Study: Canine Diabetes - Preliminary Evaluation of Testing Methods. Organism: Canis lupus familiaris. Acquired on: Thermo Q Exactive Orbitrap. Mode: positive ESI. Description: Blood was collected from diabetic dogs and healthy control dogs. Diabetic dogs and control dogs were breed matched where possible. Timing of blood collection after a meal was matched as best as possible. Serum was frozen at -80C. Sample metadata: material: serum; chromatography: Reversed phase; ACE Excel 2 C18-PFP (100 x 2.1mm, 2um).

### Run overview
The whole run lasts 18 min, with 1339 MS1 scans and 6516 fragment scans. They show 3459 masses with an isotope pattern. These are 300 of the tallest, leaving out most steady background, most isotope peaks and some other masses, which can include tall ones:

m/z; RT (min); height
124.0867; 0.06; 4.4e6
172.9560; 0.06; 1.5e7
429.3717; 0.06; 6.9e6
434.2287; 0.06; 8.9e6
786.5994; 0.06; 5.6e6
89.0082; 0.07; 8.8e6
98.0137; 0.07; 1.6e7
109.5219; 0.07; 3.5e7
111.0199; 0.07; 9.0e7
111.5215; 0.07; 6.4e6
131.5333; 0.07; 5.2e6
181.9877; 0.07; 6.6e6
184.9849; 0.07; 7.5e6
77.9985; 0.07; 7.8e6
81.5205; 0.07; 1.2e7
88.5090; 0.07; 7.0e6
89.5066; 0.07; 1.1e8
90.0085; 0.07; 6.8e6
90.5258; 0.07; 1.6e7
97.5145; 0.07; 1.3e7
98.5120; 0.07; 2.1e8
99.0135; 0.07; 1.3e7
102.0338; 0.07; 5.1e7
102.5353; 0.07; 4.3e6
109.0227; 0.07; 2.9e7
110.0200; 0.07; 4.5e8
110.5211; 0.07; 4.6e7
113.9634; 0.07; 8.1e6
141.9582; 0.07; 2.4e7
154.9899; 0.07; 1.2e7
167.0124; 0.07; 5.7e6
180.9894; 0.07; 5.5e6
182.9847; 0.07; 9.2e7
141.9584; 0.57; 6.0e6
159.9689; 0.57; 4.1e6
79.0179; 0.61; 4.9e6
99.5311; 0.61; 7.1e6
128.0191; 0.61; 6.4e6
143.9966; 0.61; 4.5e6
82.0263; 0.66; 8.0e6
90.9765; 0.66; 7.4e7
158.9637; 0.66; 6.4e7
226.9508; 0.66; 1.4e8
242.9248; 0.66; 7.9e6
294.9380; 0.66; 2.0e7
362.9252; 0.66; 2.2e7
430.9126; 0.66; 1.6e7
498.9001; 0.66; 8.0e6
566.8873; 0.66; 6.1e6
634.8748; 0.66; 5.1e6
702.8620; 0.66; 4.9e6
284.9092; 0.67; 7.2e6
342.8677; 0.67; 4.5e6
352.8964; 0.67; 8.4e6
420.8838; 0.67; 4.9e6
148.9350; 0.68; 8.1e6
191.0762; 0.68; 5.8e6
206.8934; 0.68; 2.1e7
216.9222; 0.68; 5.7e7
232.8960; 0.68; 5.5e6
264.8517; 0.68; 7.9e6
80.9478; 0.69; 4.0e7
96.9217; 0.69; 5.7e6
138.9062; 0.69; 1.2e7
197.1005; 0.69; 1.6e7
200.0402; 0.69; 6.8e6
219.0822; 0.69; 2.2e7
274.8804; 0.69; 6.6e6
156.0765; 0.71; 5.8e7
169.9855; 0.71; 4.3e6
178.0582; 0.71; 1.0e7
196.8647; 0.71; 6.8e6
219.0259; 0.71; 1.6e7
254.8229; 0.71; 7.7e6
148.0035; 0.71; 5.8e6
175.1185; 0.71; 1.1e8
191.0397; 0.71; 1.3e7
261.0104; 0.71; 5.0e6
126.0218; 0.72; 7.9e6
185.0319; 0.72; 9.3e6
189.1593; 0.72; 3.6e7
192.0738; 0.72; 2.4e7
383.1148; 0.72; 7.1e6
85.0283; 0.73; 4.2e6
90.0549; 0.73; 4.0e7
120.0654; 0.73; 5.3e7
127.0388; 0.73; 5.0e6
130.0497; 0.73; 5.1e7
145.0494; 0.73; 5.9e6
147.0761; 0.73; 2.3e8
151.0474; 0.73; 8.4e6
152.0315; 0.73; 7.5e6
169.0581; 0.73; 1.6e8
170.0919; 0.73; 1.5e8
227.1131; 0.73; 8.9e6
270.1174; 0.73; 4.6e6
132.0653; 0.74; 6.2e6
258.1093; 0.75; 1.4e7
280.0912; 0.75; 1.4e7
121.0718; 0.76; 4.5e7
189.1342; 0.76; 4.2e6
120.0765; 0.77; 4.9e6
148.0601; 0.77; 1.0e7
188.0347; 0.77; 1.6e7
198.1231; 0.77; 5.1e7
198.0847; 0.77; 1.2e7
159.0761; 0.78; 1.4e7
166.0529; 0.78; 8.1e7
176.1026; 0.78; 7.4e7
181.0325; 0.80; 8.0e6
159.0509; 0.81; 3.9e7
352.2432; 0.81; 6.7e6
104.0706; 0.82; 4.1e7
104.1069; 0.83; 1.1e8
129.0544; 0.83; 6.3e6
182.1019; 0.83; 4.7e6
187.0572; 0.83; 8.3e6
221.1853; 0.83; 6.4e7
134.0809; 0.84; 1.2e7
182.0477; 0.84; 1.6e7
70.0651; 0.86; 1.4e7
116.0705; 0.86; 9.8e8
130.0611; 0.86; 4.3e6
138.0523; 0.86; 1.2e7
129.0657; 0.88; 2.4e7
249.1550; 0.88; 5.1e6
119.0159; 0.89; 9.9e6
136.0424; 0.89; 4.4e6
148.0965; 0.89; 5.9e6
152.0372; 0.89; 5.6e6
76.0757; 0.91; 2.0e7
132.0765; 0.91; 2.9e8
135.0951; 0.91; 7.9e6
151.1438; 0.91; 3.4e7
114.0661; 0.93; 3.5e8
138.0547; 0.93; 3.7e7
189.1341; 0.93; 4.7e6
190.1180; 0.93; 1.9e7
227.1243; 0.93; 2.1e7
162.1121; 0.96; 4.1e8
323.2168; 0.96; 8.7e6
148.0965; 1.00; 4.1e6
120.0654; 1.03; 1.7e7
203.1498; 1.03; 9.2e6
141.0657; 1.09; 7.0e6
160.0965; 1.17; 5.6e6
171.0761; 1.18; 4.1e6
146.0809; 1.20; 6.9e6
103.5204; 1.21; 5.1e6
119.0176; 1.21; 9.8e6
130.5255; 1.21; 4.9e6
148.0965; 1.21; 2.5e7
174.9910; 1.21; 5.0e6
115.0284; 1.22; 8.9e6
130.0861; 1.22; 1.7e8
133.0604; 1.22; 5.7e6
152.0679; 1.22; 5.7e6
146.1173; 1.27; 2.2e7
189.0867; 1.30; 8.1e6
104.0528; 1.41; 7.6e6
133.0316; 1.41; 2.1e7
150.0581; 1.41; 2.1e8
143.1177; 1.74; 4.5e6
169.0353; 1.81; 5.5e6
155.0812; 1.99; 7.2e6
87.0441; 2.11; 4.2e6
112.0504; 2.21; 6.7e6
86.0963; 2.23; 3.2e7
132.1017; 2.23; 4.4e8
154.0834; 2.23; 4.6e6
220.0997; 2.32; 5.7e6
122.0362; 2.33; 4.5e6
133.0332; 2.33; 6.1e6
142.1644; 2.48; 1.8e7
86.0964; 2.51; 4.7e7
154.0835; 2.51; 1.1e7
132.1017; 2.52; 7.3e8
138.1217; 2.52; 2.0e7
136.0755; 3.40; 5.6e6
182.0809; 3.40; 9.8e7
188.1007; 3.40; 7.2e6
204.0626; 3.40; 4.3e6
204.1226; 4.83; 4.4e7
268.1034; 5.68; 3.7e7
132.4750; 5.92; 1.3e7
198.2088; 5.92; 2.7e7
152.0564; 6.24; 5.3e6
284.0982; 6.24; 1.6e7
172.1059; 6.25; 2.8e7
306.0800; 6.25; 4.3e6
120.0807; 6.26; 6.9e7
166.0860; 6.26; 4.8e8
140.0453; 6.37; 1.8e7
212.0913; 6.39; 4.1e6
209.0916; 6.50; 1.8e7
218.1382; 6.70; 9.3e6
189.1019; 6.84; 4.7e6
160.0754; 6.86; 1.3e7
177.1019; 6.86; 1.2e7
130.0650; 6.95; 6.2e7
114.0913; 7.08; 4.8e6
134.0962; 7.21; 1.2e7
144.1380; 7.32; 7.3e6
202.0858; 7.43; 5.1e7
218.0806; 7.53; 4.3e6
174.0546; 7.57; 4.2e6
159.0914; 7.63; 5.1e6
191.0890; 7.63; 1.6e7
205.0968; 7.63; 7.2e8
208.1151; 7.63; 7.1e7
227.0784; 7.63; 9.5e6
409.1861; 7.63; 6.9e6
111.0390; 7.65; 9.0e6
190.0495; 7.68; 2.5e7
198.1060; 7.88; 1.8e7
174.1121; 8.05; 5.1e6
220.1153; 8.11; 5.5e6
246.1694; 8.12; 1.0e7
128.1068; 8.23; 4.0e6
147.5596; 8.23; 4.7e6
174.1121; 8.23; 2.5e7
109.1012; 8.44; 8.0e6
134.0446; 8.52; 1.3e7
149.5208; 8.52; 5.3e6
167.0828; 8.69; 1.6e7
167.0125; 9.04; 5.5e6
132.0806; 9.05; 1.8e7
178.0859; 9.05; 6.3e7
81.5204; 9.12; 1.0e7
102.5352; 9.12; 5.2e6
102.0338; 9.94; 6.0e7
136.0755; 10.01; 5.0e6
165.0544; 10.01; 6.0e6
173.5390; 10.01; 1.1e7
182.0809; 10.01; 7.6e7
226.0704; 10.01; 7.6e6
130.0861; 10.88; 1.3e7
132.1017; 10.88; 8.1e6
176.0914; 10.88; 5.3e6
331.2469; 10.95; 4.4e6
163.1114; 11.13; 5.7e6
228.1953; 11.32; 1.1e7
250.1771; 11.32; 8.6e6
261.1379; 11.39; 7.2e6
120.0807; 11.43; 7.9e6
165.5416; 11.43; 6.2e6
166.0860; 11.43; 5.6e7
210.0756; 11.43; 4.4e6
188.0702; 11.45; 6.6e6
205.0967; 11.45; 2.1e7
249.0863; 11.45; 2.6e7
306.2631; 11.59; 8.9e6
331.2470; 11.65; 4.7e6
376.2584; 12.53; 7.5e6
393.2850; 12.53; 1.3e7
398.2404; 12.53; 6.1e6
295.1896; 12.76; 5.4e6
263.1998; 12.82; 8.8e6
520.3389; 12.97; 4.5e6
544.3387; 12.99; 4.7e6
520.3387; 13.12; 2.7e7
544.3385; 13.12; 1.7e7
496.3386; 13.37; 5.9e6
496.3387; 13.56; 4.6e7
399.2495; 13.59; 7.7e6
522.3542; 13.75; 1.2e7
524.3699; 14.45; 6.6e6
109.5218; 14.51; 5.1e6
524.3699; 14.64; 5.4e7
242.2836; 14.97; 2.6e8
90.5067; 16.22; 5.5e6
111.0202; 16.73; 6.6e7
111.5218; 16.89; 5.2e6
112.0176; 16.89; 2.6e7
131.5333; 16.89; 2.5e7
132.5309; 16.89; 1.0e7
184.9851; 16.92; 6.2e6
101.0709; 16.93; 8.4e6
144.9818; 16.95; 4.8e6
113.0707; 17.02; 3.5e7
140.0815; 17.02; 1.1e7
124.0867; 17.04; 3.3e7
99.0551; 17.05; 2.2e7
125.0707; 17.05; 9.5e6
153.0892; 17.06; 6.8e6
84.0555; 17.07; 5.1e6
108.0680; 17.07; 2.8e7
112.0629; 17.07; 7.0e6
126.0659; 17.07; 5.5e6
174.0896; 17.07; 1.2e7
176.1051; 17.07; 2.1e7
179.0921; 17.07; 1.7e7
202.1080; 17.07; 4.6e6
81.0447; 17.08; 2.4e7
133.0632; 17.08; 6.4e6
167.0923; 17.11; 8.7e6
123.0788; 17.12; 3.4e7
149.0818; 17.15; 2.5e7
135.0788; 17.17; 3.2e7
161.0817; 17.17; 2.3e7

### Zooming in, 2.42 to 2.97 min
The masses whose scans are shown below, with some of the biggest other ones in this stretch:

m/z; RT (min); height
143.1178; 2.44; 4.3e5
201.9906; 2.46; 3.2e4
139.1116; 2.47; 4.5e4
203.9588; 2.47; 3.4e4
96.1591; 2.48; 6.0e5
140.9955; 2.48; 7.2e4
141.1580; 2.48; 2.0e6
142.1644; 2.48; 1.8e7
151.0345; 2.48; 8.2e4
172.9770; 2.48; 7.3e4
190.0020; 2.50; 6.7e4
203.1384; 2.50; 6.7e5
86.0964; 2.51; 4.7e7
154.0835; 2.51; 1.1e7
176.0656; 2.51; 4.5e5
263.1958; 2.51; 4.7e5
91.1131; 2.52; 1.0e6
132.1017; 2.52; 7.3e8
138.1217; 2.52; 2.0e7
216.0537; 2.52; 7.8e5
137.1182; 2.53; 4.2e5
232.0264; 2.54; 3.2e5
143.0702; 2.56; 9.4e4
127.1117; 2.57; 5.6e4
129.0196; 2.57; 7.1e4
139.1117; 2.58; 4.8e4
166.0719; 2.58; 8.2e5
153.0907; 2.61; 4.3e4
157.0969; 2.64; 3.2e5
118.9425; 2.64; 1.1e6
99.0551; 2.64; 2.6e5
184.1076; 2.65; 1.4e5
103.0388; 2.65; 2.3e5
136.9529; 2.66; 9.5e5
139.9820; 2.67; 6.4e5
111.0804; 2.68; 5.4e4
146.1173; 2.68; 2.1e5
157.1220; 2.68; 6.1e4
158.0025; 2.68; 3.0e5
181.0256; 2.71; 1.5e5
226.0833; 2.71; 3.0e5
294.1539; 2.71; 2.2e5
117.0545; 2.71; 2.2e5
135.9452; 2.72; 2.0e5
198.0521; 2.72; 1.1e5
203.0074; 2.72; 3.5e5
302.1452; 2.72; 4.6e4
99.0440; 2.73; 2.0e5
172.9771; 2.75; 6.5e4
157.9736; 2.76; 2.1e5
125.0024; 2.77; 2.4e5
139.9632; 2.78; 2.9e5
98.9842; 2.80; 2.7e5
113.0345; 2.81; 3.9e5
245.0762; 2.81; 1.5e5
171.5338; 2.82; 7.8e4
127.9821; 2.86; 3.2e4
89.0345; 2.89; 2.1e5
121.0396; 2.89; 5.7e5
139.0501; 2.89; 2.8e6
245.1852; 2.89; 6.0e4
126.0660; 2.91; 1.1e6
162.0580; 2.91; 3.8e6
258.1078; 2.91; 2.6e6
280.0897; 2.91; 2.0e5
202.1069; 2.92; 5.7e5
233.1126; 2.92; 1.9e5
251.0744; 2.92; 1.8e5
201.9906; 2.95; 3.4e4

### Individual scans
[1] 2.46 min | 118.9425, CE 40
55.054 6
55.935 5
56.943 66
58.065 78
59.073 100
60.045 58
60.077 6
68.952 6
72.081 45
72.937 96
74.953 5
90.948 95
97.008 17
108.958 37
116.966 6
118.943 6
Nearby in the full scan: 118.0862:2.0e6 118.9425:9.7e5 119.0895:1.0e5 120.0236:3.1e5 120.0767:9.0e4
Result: Reads as iron adduct ion (FeCH3O3+). Confidence 0.97.

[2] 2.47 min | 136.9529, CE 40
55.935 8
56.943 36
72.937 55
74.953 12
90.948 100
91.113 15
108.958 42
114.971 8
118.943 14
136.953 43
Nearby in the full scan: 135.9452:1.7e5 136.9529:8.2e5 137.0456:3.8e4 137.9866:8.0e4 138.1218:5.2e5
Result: Likely inorganic or metal-containing ion. Confidence 0.80.

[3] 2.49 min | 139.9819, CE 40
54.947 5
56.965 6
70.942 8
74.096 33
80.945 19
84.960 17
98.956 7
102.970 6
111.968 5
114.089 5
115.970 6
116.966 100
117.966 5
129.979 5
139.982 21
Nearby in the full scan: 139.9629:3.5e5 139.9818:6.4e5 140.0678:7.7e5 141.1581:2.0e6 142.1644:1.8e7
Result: Likely inorganic or metal-containing ion. Confidence 0.80. The spectrum may be mixed.

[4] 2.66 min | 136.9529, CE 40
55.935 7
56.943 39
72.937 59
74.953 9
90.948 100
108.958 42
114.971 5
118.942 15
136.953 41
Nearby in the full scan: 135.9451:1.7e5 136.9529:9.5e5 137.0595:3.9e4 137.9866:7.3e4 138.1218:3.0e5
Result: Likely inorganic or metal-containing ion. Confidence 0.80.

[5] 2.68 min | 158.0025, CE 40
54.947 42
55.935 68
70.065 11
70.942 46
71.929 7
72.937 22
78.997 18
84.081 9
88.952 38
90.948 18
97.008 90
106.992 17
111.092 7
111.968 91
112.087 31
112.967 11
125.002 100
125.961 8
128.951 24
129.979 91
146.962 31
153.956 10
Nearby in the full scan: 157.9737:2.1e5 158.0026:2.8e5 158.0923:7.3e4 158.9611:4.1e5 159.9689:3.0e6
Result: Likely inorganic or metal-containing ion. Confidence 0.80. The spectrum may be mixed.

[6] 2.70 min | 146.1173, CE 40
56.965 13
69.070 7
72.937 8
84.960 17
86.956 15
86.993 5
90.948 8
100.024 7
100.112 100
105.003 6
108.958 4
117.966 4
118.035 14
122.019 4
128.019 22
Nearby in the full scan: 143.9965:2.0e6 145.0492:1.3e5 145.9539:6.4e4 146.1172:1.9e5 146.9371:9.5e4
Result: Composition C7H16NO2+; not identified further. Confidence 0.97.
Peak formulas, by exact mass:
  69.070 C5H9+
  100.112 C6H14N+

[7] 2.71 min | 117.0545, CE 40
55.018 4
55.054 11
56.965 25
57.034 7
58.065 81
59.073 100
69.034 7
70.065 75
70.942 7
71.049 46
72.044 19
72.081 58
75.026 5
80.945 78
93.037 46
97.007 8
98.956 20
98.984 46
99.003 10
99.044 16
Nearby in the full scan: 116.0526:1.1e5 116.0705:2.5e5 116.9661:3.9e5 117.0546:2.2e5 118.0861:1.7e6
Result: Neutral losses: CH2O2 to 71.049. The spectrum may be mixed.

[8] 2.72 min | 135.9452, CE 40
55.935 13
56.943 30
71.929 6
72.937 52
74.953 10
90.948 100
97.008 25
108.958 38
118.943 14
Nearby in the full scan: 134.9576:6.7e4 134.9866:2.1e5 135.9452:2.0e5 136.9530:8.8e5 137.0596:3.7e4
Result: Likely inorganic or metal-containing ion. Confidence 0.80.

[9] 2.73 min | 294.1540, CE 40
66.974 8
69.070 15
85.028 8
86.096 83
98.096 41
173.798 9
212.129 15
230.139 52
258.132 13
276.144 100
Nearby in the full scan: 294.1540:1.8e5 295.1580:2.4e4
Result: Likely formula C12H23NO7 ([M+H]+, ion C12H24NO7+). Confidence 0.97.
Peak formulas, by exact mass:
  69.070 C5H9+
  85.028 C4H5O2+
  86.096 C5H12N+
  98.096 C6H12N+
  212.129 C11H18NO3+
  230.139 C11H20NO4+
  276.144 C12H22NO6+

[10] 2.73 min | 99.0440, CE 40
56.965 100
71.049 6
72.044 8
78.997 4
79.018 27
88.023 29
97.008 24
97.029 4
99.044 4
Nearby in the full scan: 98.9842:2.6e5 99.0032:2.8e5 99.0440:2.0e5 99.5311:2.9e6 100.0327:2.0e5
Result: Ion formula probably C5H7O2+. Another ion of the same compound would help confirm this. Some main peaks are unassigned, so the spectrum may be mixed. The spectrum may be mixed.

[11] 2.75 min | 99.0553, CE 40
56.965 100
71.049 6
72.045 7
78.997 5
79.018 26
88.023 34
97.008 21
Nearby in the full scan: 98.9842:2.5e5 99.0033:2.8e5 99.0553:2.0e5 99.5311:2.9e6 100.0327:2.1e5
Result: Ion formula probably C4H7N2O+. The call may need more than this one scan. Some main peaks are unassigned, so the spectrum may be mixed. The spectrum may be mixed.

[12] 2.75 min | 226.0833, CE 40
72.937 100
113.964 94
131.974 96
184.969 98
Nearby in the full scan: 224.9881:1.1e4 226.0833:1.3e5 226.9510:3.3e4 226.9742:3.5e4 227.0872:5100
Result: Ion formula probably C7H17NO5P+. Some main peaks are unassigned, so the spectrum may be mixed.

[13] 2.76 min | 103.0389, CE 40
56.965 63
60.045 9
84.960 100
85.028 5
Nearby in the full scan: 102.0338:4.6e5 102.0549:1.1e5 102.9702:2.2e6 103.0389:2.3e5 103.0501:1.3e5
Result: Ion formula probably C4H7O3+. The call may need more than this one scan. Some main peaks are unassigned, so the spectrum may be mixed. The spectrum may be mixed.

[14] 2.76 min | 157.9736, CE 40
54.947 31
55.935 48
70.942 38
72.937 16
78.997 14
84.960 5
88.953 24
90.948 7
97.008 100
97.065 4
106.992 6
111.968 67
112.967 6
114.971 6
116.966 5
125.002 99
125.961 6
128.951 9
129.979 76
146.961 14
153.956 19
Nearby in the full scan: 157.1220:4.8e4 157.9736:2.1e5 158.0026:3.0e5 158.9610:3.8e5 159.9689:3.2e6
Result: Likely inorganic or metal-containing ion. Confidence 0.80. The spectrum may be mixed.

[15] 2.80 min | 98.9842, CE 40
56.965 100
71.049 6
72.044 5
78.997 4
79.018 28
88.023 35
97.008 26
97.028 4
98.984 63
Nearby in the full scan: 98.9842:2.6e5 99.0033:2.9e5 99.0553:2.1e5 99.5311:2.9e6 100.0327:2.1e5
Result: No confident match or formula. The spectrum may be mixed.

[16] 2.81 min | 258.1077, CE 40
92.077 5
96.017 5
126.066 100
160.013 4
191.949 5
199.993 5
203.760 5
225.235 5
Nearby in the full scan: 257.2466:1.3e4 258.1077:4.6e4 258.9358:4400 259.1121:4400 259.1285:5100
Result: [M+H]+ of C10H15N3O5; a weak lead is 5-Methylcytidine, Cc1cn(C2OC(CO)C(O)C2O)c(=O)nc1N or something close to it. Confidence 0.66.
Chance of each structure for C10H15N3O5 [M+H]+:
  5-Methylcytidine, Cc1cn(C2OC(CO)C(O)C2O)c(=O)nc1N (0.49)
  none of these (0.51)
Peak formulas, by exact mass:
  126.066 C5H8N3O+

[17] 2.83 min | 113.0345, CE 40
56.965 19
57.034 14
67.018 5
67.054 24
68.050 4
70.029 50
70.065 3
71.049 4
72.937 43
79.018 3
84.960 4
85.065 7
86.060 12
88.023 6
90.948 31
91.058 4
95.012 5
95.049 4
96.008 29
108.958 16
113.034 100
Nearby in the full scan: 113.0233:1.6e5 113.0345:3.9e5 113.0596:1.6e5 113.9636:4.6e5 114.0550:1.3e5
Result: Tentatively Uracil, O=c1cc[nH]c(=O)[nH]1 (C4H4N2O2, [M+H]+). The spectrum may be mixed.

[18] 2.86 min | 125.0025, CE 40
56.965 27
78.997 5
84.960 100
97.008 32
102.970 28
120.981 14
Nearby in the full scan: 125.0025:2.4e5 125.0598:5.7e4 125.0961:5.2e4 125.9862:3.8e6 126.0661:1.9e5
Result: Likely inorganic or metal-containing ion. Confidence 0.80.

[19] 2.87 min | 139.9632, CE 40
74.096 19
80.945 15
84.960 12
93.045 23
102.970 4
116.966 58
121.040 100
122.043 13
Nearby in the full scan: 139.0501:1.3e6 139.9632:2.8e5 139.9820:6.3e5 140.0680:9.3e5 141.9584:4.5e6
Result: Likely inorganic or metal-containing ion. A better scan would help confirm this. Confidence 0.78. The spectrum may be mixed.

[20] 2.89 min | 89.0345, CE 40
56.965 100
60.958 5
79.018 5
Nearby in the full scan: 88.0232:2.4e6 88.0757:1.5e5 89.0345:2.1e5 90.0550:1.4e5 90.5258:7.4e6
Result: Ion formula probably C2H5N2O2+. Some main peaks are unassigned, so the spectrum may be mixed. The spectrum may be mixed.

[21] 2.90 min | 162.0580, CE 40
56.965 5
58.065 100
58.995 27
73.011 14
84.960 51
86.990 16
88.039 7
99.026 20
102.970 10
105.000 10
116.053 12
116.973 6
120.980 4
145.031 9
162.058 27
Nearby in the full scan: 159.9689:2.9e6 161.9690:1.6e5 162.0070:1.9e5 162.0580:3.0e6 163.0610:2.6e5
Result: Likely formula C6H11NO2S ([M+H]+, ion C6H12NO2S+). Confidence 0.95. Class: Carboxylic acids and derivatives.
Chance of each structure for C6H11NO2S [M+H]+:
  2-ethyl-1,3-thiazolidine-4-carboxylic acid, CCC1NC(C(=O)O)CS1 (0.21)
  CC1(C)NC(C(=O)O)CS1 (0.20)
  none of these (0.59)
Peak formulas, by exact mass:
  58.065 C3H8N+
  58.995 C2H3S+
  73.011 C3H5S+
  86.990 C3H3OS+
  88.039 C3H6NO2+
  99.026 C5H7S+
  105.000 C3H5O2S+
  116.053 C5H10NS+
  145.031 C6H9O2S+
  162.058 precursor

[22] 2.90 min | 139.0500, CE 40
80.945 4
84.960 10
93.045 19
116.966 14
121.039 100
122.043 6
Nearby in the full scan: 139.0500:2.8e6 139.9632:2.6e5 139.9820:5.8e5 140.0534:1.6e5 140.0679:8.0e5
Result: Likely formula C6H6N2O2 ([M+H]+, ion C6H7N2O2+). Confidence 0.98.
Peak formulas, by exact mass:
  93.045 C5H5N2+
  121.039 C6H5N2O+

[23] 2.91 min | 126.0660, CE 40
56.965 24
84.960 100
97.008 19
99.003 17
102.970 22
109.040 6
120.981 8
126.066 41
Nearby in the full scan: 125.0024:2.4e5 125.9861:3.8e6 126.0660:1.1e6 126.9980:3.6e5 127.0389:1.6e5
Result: Comes out with scan 16, which has this ion among its fragments, so it may be a piece formed before the scan. Going by this scan only: Ion formula probably C5H8N3O+. Some main peaks are unassigned, so the spectrum may be mixed. The spectrum may be mixed.

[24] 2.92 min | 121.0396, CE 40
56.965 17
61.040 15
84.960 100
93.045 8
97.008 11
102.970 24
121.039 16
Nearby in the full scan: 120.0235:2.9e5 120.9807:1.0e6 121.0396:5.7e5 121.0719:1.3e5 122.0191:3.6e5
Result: Appears at about the same time as scan 22, and the two masses fit one molecule, C6H6N2O2, as [M+H]+ there and [M+H-H2O]+ here. The ion is then C6H5N2O+.

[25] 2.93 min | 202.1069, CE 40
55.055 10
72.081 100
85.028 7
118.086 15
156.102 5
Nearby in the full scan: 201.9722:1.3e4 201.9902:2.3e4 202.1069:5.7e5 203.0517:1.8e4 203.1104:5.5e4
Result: Composition C9H16NO4+; not identified further. Confidence 1.00. Class: Carboxylic acids and derivatives.
Peak formulas, by exact mass:
  55.055 C4H7+
  72.081 C4H10N+
  85.028 C4H5O2+
  118.086 C5H12NO2+
  156.102 C8H14NO2+

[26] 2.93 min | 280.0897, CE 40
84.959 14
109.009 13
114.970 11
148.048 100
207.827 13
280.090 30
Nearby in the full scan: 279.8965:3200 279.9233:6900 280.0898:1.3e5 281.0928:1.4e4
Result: Comes out with scan 16, and the two masses fit one molecule, C10H15N3O5, as [M+H]+ there and [M+Na]+ here. [M+Na]+ of C10H15N3O5; a weak lead is 5-Methylcytidine, Cc1cn(C2OC(CO)C(O)C2O)c(=O)nc1N or something close to it. Confidence 0.59.
Chance of each structure for C10H15N3O5 [M+Na]+:
  5-Methylcytidine, Cc1cn(C2OC(CO)C(O)C2O)c(=O)nc1N (0.48)
  none of these (0.52)
Peak formulas, by exact mass:
  148.048 C5H7N3NaO+
  280.090 precursor

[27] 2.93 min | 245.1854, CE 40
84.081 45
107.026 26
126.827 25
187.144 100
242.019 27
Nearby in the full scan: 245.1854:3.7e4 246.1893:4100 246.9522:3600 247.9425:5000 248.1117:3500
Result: Composition C12H25N2O3+; not identified further. Confidence 0.93.
Chance of each structure for C12H24N2O3 [M+H]+:
  2-amino-6-(hexanoylamino)hexanoic acid, CCCCCC(=O)NCCCCC(N)C(=O)O (0.12)
  6-amino-2-(hexanoylamino)hexanoic acid, CCCCCC(=O)NC(CCCCN)C(=O)O (0.07)
  none of these (0.81)
Peak formulas, by exact mass:
  84.081 C5H10N+
  187.144 C9H19N2O2+

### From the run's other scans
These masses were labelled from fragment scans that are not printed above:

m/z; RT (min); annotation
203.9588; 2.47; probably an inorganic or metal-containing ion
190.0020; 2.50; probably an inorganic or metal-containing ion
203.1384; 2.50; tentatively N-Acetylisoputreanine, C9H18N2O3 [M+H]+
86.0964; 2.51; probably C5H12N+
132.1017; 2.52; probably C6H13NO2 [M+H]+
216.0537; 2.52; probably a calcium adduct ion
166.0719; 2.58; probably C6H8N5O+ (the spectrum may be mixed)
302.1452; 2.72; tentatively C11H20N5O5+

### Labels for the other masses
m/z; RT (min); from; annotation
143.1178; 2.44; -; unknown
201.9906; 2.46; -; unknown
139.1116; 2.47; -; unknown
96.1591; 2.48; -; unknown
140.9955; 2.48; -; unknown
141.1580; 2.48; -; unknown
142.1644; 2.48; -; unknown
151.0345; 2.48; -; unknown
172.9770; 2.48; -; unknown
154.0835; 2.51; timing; probably [M+Na]+ of the molecule that gives 132.1017 (C6H13NO2)
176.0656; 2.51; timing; probably [M+2Na-H]+ of the molecule that gives 132.1017 (C6H13NO2)
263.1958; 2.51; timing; probably [2M+H]+ of the molecule that gives 132.1017 (C6H13NO2)
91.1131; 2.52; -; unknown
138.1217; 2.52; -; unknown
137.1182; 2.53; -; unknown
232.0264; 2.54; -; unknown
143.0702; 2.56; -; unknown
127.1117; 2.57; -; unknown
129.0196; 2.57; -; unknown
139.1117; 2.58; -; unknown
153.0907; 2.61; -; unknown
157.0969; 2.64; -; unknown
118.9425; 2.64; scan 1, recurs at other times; probably an iron adduct ion (perhaps background, or a peak's tail)
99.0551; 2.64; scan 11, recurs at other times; tentatively C4H7N2O+ (the spectrum may be mixed) (perhaps background, or a peak's tail)
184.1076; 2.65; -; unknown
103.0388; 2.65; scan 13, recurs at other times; tentatively C4H7O3+ (the spectrum may be mixed) (perhaps background, or a peak's tail)
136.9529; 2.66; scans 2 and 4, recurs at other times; probably an inorganic or metal-containing ion (perhaps background, or a peak's tail)
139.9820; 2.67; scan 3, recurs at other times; probably an inorganic or metal-containing ion (perhaps background, or a peak's tail)
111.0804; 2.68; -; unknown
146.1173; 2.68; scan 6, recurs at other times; C7H16NO2+ (perhaps background, or a peak's tail)
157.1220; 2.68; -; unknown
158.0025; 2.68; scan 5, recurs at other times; probably an inorganic or metal-containing ion (perhaps background, or a peak's tail)
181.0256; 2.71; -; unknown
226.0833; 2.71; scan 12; tentatively C7H17NO5P+ (the spectrum may be mixed)
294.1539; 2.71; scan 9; probably C12H23NO7 [M+H]+
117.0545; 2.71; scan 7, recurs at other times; unknown (perhaps background, or a peak's tail)
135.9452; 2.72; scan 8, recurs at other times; probably an inorganic or metal-containing ion (perhaps background, or a peak's tail)
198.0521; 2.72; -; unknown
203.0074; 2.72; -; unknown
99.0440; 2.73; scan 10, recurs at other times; tentatively C5H7O2+ (the spectrum may be mixed) (perhaps background, or a peak's tail)
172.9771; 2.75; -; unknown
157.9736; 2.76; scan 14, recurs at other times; probably an inorganic or metal-containing ion (perhaps background, or a peak's tail)
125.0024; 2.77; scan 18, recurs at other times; probably an inorganic or metal-containing ion (perhaps background, or a peak's tail)
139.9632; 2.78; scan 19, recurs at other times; probably an inorganic or metal-containing ion (perhaps background, or a peak's tail)
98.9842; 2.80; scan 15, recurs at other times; unknown (perhaps background, or a peak's tail)
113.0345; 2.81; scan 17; tentatively Uracil, C4H4N2O2 [M+H]+ (the spectrum may be mixed)
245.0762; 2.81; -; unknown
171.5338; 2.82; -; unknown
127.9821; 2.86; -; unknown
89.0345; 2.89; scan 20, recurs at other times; tentatively C2H5N2O2+ (the spectrum may be mixed) (perhaps background, or a peak's tail)
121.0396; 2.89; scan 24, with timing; probably [M+H-H2O]+ of the molecule that gives 139.0501 (C6H6N2O2)
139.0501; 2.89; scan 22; probably C6H6N2O2 [M+H]+
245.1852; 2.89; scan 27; C12H25N2O3+
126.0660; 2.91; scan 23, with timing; C5H8N3O+, probably an in-source fragment of the molecule that gives 258.1078 (tentatively 5-Methylcytidine or an isomer)
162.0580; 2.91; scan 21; probably C6H11NO2S [M+H]+
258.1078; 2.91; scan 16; tentatively 5-Methylcytidine or an isomer, C10H15N3O5 [M+H]+
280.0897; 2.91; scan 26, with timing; probably [M+Na]+ of the molecule that gives 258.1078 (tentatively 5-Methylcytidine or an isomer)
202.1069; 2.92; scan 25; C9H16NO4+
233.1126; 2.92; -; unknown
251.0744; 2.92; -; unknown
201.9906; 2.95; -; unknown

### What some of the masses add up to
- At 2.52 min, 4 masses probably come from one molecule, C6H13NO2: 132.1017 [M+H]+, 154.0835 [M+Na]+, 176.0656 [M+2Na-H]+ and 263.1958 [2M+H]+.
- At 2.89 min, 2 masses probably come from one molecule, C6H6N2O2: 139.0501 [M+H]+ and 121.0396 [M+H-H2O]+.
- At 2.91 min, 3 masses probably come from one molecule, tentatively 5-Methylcytidine or an isomer (C10H15N3O5): 258.1078 [M+H]+, 280.0897 [M+Na]+ and 126.0660 fragment.